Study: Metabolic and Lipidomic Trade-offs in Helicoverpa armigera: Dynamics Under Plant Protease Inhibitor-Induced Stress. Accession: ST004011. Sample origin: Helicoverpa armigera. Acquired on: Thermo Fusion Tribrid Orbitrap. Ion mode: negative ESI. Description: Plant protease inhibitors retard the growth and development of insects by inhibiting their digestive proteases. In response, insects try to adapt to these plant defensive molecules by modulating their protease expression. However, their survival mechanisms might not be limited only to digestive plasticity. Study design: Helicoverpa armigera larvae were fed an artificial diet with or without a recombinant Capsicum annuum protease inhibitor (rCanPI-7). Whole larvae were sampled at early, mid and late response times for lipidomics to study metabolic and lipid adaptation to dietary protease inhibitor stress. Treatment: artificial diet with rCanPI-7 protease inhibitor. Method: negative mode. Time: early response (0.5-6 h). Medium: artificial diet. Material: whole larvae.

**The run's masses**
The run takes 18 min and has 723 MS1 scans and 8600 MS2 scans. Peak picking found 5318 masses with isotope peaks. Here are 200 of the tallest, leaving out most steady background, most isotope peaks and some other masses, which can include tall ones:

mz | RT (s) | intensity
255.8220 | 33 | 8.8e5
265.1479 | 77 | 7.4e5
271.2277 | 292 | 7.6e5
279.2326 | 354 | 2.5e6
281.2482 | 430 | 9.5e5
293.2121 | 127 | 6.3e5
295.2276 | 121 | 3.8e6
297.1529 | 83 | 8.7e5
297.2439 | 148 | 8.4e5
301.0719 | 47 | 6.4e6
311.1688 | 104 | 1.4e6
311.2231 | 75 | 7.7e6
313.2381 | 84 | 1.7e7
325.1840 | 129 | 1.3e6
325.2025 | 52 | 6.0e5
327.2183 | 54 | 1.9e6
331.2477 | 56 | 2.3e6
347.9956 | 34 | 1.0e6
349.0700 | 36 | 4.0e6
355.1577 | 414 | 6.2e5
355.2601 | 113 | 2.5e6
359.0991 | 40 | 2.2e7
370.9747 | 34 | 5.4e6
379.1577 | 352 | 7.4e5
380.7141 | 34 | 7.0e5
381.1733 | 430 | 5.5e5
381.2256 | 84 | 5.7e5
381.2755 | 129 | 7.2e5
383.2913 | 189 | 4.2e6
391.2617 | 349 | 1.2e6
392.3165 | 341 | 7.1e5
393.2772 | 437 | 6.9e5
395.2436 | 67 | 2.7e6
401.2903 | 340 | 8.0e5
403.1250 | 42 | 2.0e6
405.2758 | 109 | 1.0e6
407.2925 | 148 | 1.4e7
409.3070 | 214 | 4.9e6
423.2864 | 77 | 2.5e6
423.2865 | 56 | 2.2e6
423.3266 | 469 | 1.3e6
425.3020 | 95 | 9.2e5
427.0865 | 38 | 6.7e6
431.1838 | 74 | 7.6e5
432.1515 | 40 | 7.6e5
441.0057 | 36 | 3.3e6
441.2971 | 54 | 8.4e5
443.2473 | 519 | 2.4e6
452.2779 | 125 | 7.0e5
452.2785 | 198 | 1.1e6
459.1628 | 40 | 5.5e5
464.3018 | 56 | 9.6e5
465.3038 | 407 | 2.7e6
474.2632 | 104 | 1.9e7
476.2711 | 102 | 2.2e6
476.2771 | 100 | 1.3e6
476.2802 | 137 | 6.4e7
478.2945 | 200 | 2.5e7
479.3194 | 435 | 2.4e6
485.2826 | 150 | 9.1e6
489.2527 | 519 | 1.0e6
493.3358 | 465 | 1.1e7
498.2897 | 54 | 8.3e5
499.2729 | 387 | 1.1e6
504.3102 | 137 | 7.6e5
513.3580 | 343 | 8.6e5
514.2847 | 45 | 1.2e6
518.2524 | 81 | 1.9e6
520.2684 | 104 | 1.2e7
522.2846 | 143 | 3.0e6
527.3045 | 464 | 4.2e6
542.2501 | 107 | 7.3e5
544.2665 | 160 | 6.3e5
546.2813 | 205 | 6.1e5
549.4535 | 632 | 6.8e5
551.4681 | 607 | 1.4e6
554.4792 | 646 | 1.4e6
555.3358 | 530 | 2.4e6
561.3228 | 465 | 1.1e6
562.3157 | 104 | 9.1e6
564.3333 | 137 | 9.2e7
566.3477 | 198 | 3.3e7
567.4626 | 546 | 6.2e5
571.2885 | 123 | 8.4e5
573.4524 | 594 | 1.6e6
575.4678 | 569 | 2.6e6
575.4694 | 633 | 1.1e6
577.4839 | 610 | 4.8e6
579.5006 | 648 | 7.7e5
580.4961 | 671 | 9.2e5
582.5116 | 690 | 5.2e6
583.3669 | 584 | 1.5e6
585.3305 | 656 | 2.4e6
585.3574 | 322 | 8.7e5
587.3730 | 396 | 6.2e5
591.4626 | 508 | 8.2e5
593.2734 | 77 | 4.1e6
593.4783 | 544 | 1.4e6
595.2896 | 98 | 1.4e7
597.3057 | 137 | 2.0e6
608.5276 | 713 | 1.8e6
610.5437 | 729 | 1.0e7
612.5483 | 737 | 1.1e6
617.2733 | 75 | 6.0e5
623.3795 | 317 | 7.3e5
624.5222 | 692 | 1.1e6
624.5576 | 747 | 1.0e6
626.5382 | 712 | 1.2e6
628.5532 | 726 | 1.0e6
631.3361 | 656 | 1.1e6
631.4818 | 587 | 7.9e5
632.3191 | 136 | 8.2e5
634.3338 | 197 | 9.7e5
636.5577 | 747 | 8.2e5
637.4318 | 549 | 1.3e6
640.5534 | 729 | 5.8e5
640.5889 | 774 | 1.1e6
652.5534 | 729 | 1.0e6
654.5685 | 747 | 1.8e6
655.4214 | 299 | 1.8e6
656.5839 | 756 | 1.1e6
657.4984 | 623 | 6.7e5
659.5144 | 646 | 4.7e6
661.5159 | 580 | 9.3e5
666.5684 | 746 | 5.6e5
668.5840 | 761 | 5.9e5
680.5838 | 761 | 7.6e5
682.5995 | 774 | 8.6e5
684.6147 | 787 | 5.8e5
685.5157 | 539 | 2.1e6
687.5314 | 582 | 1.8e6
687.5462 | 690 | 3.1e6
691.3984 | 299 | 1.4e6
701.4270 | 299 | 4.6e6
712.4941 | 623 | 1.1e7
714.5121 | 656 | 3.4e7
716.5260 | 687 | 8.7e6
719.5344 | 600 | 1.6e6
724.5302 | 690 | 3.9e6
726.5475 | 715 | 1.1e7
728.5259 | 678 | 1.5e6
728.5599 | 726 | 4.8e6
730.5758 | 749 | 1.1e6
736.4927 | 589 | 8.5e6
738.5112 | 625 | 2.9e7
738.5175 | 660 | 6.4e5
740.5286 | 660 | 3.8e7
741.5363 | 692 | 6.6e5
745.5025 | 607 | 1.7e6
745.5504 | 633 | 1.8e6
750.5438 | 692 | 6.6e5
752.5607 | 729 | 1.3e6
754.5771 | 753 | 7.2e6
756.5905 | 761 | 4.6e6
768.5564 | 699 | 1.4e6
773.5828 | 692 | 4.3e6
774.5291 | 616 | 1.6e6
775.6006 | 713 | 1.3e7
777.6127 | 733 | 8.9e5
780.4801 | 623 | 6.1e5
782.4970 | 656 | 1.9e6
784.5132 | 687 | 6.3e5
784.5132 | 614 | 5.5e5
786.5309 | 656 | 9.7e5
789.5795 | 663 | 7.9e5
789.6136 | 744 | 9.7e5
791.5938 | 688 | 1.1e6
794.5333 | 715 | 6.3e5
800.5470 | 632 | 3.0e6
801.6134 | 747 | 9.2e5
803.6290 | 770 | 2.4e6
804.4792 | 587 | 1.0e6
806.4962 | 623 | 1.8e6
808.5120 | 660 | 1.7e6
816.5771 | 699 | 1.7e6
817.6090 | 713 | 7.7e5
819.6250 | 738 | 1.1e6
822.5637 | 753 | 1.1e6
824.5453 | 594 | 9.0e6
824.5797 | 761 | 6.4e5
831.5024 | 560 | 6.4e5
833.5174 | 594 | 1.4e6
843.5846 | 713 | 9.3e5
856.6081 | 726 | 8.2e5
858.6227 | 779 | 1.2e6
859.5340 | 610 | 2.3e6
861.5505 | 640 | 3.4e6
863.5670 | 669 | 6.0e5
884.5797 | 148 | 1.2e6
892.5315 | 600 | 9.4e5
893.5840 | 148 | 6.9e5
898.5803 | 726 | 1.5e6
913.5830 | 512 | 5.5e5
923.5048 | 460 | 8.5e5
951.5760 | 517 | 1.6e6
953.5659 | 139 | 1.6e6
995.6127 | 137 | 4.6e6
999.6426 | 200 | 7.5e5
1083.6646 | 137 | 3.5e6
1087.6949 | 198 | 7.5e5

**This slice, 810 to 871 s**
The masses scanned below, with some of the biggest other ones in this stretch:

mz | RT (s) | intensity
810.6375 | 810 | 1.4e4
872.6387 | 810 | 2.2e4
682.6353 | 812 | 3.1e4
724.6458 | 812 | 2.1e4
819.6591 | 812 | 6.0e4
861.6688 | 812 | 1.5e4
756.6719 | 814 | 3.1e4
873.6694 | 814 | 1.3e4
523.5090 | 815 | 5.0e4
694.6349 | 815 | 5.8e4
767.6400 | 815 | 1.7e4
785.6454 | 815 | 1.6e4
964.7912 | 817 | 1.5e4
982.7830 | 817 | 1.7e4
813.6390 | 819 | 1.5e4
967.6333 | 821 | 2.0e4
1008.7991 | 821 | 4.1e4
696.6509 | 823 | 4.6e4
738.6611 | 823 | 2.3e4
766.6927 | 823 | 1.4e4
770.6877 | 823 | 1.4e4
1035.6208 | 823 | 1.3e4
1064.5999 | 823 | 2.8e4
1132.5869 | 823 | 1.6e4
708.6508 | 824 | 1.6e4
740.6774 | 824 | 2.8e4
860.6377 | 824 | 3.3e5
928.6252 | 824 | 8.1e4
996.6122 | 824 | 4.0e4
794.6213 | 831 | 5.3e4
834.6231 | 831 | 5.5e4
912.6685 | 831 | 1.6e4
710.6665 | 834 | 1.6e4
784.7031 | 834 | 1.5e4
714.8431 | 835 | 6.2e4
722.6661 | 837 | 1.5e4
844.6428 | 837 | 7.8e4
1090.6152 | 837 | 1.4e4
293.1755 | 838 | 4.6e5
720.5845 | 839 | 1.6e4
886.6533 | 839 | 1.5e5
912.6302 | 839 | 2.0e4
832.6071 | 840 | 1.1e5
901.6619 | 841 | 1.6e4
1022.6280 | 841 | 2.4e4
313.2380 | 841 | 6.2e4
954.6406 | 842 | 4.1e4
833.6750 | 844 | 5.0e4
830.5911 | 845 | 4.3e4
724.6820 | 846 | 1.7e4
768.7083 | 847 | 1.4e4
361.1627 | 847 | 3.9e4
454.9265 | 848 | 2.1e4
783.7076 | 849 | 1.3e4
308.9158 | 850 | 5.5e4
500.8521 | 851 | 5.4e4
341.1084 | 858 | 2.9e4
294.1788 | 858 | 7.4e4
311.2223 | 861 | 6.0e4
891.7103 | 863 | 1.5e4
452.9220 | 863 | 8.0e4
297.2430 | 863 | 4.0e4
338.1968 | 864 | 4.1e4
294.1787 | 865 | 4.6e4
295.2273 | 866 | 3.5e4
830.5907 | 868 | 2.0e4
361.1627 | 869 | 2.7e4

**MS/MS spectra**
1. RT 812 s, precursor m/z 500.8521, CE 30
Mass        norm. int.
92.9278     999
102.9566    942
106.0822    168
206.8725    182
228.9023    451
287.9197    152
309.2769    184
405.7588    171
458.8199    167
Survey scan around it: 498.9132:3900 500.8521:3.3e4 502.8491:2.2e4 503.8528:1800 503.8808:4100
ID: Reads as salt cluster ion (C6O6Cl2F9Na4-). Confidence 0.84.

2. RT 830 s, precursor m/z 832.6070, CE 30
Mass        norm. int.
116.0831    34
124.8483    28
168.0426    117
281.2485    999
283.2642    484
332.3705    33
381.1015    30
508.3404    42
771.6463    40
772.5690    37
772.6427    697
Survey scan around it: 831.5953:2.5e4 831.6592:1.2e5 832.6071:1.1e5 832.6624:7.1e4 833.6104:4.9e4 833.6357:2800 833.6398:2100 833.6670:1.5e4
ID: Lipid PC 36:1 (C44H86NO8P, [M+HCOO]-); chains and positions are not fixed. Confidence 0.95.
Peak formulas, by exact mass: 508.3404 = C25H51NO7P-; 283.2642 = C18H35O2-; 281.2485 = C18H33O2-; 168.0426 = C4H11NO4P-

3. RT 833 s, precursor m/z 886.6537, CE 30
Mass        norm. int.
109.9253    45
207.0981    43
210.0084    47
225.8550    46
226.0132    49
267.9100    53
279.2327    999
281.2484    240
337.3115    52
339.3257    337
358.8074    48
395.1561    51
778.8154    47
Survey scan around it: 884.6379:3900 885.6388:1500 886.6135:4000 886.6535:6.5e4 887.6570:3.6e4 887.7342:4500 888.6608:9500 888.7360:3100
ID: Likely formula C48H92NO8P ([M+HCOO]-, ion C49H93NO10P-). Confidence 0.91. Class: Glycerophospholipids.
Peak formulas, by exact mass: 339.3257 = C22H43O2-; 337.3115 = C22H41O2-; 281.2484 = C18H33O2-; 279.2327 = C18H31O2-

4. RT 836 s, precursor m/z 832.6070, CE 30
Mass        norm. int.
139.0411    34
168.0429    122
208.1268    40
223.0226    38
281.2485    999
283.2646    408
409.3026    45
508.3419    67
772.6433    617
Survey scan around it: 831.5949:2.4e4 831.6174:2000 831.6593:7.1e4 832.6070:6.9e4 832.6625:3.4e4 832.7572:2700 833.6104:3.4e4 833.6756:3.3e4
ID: Lipid PC 36:1 (C44H86NO8P, [M+HCOO]-); chains and positions are not fixed. Confidence 0.94.
Peak formulas, by exact mass: 508.3419 = C25H51NO7P-; 283.2646 = C18H35O2-; 281.2485 = C18H33O2-; 168.0429 = C4H11NO4P-

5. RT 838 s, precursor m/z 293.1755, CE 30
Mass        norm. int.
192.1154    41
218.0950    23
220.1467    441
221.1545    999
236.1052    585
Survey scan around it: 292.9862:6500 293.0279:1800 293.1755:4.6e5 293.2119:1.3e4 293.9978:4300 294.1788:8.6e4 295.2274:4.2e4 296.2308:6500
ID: Ion formula C17H25O4-; adduct and structure open. Confidence 1.00.
Peak formulas, by exact mass: 236.1052 = C13H16O4-•; 221.1545 = C14H21O2- (loss of C3H4O2); 220.1467 = C14H20O2-•

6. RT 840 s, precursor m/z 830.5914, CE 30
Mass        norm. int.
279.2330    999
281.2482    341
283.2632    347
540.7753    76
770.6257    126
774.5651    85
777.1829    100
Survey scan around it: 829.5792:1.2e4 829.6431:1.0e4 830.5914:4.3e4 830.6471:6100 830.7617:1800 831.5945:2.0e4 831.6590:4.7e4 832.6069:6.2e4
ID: Ion formula C45H85NO10P-; adduct and structure open. Confidence 0.98. Class: Glycerophospholipids.
Peak formulas, by exact mass: 774.5651 = C42H81NO9P- (loss of C3H4O); 283.2632 = C18H35O2-; 281.2482 = C18H33O2-; 279.2330 = C18H31O2-

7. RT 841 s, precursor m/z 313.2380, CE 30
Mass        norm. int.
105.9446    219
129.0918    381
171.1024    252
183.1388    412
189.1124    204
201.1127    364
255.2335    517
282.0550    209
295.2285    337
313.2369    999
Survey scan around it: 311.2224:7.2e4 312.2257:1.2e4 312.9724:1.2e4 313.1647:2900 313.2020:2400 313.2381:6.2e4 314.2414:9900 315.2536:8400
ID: Ion formula C18H33O4-; adduct and structure open. Confidence 1.00. Class: Fatty Acyls. Possibly formed in the source.
Peak formulas, by exact mass: 313.2369 = C18H33O4- precursor; 295.2285 = C18H31O3- (loss of H2O); 255.2335 = C16H31O2- (loss of C2H2O2); 201.1127 = C10H17O4-; 189.1124 = C9H17O4-; 183.1388 = C11H19O2-; 171.1024 = C9H15O3-; 129.0918 = C7H13O2-

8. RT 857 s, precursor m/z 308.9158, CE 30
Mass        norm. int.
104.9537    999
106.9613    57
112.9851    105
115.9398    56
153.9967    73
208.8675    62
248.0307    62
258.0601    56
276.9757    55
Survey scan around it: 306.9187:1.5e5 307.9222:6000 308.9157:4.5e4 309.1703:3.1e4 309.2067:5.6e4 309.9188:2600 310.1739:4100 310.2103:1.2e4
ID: Reads as inorganic or metal-containing ion. Confidence 0.65. The spectrum may be mixed.

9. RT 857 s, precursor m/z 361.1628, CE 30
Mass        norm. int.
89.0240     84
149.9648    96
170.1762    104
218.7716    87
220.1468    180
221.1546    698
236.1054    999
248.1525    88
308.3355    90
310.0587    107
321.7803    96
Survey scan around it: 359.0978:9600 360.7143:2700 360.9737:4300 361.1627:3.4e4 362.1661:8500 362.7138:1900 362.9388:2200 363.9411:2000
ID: [M-H+HCOONa]- of C17H26O4; best candidate, uncertain: CC(C)(C)C1=CC(O)(CCC(=O)O)C=C(C(C)(C)C)C1=O. Another ion of the same compound would help confirm this. Confidence 0.61.
Peak formulas, by exact mass: 236.1054 = C13H16O4-•; 221.1546 = C14H21O2-; 220.1468 = C14H20O2-•; 89.0240 = C3H5O3-

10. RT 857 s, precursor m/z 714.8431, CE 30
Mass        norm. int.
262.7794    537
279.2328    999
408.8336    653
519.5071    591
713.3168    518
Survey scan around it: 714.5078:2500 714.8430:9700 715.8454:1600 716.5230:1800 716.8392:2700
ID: Reads as salt cluster ion (C10H10O20ClNa10-). This scan alone may not settle the call. Confidence 0.76.

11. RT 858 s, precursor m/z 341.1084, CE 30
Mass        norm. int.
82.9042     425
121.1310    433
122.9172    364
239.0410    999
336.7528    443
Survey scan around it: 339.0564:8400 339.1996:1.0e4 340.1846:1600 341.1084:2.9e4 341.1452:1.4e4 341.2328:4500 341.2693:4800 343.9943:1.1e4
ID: Ion formula probably C12H21O11-. Some main peaks are unassigned, so the spectrum may be mixed.

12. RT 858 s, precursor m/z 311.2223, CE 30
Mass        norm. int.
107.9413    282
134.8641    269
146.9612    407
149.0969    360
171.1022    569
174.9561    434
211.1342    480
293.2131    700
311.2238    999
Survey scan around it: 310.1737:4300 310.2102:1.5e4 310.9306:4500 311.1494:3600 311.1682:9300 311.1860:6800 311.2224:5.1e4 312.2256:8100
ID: Ion formula probably C18H31O4-. Confidence 0.67.
Peak formulas, by exact mass: 311.2238 = C18H31O4- precursor; 293.2131 = C18H29O3- (loss of H2O); 211.1342 = C12H19O3-; 171.1022 = C9H15O3-; 149.0969 = C10H13O-

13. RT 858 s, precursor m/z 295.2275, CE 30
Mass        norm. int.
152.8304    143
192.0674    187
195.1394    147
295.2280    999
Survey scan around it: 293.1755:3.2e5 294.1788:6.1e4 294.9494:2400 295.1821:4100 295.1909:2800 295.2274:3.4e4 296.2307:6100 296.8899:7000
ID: Ion formula C18H31O3-; adduct and structure open.

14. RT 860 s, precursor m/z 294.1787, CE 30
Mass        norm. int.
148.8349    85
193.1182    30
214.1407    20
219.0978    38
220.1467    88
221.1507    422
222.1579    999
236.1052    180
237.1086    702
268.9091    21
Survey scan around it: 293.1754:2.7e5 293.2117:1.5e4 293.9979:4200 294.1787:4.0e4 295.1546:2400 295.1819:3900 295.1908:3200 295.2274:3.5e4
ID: Ion formula C17H25O4-; adduct and structure open. What was isolated is the M+1 isotope of that ion.

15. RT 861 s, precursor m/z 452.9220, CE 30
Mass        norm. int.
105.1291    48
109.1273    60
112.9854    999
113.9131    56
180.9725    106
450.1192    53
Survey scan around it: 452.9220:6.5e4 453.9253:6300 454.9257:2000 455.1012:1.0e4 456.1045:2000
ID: Reads as inorganic or metal-containing ion. Confidence 0.65.

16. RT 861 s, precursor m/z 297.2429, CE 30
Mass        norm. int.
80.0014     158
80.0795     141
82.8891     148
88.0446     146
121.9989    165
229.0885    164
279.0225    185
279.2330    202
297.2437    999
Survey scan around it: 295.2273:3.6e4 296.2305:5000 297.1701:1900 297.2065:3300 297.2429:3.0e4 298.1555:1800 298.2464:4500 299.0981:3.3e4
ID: Ion formula probably C18H33O3-.

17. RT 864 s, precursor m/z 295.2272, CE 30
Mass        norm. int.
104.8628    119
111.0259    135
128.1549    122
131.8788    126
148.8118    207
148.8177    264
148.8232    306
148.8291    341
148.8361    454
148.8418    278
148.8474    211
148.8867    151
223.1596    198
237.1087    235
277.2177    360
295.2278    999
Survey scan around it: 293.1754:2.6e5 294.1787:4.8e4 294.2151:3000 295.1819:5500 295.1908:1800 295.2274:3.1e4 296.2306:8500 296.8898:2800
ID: Ion formula probably C18H31O3-. This scan alone may not settle the call. Some main peaks are unassigned, so the spectrum may be mixed.

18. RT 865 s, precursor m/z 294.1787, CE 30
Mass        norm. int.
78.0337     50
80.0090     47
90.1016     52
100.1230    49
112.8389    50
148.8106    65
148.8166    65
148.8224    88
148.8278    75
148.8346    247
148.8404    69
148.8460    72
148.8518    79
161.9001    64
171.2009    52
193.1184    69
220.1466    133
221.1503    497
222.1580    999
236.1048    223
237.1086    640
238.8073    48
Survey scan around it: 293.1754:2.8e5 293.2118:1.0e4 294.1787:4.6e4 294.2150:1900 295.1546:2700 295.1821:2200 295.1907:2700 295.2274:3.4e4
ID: Ion formula C17H25O4-; adduct and structure open. What was isolated is the M+1 isotope of that ion.

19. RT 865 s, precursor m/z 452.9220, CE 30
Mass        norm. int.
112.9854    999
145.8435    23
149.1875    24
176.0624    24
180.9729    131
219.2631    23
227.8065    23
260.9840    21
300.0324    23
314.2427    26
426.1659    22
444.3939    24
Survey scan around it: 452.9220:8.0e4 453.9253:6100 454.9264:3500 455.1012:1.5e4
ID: Reads as salt cluster ion (C7H3O10F6Na4-). Confidence 0.91.

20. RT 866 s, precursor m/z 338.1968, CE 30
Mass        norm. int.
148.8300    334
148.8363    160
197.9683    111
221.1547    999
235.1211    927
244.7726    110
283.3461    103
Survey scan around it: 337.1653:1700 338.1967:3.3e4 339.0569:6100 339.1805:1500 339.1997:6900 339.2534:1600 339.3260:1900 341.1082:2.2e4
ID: Ion formula probably C18H28NO5-. This scan alone may not settle the call. Confidence 0.73.
Peak formulas, by exact mass: 235.1211 = C13H17NO3-•; 221.1547 = C14H21O2-

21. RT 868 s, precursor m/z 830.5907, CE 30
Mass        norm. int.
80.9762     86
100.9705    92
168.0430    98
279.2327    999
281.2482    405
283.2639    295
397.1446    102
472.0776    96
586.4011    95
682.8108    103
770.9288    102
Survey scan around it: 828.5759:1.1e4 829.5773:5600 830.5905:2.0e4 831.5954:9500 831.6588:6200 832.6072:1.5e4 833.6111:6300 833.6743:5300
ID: Likely formula C44H84NO8P ([M+HCOO]-, ion C45H85NO10P-). This scan alone may not settle the call. Confidence 0.71.
Peak formulas, by exact mass: 283.2639 = C18H35O2-; 281.2482 = C18H33O2-; 279.2327 = C18H31O2-; 168.0430 = C4H11NO4P-

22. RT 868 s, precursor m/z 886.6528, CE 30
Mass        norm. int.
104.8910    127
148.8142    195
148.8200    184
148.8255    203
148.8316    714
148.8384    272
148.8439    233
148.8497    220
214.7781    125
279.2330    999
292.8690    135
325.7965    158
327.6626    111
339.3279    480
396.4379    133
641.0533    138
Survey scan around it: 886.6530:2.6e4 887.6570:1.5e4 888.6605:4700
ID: Ion formula C49H93NO10P-; adduct and structure open. This scan alone may not settle the call. Some main peaks are unassigned, so the spectrum may be mixed.

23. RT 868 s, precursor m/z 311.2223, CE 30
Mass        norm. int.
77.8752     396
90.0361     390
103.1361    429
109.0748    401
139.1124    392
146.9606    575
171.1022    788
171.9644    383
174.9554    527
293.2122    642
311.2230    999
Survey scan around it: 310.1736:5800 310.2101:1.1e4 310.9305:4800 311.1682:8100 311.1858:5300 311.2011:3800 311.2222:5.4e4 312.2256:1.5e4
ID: Ion formula C18H31O4-; adduct and structure open.

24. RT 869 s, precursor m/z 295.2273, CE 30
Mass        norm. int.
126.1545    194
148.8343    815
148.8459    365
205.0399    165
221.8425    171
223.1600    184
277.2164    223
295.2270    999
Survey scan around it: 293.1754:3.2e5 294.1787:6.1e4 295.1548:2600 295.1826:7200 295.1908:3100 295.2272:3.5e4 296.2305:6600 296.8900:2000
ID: Ion formula C18H31O3-; adduct and structure open. This scan alone may not settle the call. Some main peaks are unassigned, so the spectrum may be mixed.

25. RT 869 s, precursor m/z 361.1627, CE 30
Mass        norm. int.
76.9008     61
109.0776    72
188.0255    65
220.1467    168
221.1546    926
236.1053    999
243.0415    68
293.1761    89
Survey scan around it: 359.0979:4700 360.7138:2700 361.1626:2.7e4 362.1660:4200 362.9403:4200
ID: [M-H+HCOONa]- of C17H26O4; best candidate, uncertain: CC(C)(C)C1=CC(O)(CCC(=O)O)C=C(C(C)(C)C)C1=O. Another ion of the same compound would help confirm this. Confidence 0.60.
Peak formulas, by exact mass: 293.1761 = C17H25O4- (loss of CHNaO2); 236.1053 = C13H16O4-•; 221.1546 = C14H21O2-; 220.1467 = C14H20O2-•

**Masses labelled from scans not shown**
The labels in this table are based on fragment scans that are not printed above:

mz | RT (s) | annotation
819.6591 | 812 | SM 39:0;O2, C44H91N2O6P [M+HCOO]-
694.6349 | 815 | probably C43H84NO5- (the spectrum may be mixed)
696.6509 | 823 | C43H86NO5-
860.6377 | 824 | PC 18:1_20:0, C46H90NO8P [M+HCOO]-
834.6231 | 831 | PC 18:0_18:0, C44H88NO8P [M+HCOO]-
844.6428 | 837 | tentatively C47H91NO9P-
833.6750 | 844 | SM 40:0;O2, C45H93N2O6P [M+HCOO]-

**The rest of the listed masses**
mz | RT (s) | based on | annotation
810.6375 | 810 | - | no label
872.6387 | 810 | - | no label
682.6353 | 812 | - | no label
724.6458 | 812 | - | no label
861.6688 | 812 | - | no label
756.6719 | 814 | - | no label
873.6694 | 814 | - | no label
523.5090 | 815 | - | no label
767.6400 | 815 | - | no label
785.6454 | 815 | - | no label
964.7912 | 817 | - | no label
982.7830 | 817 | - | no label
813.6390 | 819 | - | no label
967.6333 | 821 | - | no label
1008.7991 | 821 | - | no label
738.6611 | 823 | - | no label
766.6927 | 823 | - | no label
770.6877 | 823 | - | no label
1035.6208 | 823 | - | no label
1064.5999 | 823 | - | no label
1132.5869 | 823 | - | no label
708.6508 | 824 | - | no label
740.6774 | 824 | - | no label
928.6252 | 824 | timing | probably [M+HCOO+HCOONa]- of the molecule that gives 860.6377 (PC 18:1_20:0)
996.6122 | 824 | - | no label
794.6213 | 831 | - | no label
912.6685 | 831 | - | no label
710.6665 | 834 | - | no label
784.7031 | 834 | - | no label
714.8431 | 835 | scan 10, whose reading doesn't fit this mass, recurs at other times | no label (perhaps background, or a peak's tail)
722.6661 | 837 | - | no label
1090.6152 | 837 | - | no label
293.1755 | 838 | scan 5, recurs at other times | C17H25O4- (perhaps background, or a peak's tail)
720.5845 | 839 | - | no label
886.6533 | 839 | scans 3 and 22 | probably C48H92NO8P [M+HCOO]-
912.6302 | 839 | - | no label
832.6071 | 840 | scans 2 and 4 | PC 36:1, C44H86NO8P [M+HCOO]-
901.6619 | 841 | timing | probably [M+HCOO+HCOONa]- of the molecule that gives 833.6750 (SM 40:0;O2)
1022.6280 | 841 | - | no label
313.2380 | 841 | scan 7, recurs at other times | C18H33O4- (perhaps background, or a peak's tail)
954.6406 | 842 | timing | probably [M+HCOO+HCOONa]- of the molecule that gives 886.6533 (C48H92NO8P)
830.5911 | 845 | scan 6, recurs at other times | C45H85NO10P- (perhaps background, or a peak's tail)
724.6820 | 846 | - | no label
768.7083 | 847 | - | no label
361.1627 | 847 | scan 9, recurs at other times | tentatively CC(C)(C)C1=CC(O)(CCC(=O)O)C=C(C(C)(C)C)C1=O, C17H26O4 [M-H+HCOONa]-, usually a lab contaminant (perhaps background, or a peak's tail)
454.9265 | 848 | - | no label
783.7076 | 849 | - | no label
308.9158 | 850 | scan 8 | probably an inorganic or metal-containing ion
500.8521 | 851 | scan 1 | probably a salt cluster ion
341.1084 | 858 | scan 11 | tentatively C12H21O11- (the spectrum may be mixed)
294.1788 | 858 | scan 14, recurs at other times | perhaps an isotope peak of C17H25O4- (perhaps background, or a peak's tail)
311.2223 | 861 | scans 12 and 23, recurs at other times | tentatively C18H31O4- (perhaps background, or a peak's tail)
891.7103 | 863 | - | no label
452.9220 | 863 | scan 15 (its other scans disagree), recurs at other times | probably an inorganic or metal-containing ion (perhaps background, or a peak's tail)
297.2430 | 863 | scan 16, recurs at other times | tentatively C18H33O3- (perhaps background, or a peak's tail)
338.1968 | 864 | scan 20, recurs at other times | tentatively C18H28NO5- (perhaps background, or a peak's tail)
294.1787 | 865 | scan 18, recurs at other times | perhaps an isotope peak of C17H25O4- (perhaps background, or a peak's tail)
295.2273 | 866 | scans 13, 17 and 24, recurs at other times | probably C18H31O3- (perhaps background, or a peak's tail)
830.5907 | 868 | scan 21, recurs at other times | probably C44H84NO8P [M+HCOO]- (perhaps background, or a peak's tail)
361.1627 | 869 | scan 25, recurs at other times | tentatively CC(C)(C)C1=CC(O)(CCC(=O)O)C=C(C(C)(C)C)C1=O, C17H26O4 [M-H+HCOONa]-, usually a lab contaminant (perhaps background, or a peak's tail)

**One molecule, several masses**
- At 824 s, 2 masses probably come from one molecule, PC 18:1_20:0 (C46H90NO8P): 860.6377 [M+HCOO]- and 928.6252 [M+HCOO+HCOONa]-.
- At 839 s, 2 masses probably come from one molecule, C48H92NO8P: 886.6533 [M+HCOO]- and 954.6406 [M+HCOO+HCOONa]-.
- At 844 s, 2 masses probably come from one molecule, SM 40:0;O2 (C45H93N2O6P): 833.6750 [M+HCOO]- and 901.6619 [M+HCOO+HCOONa]-.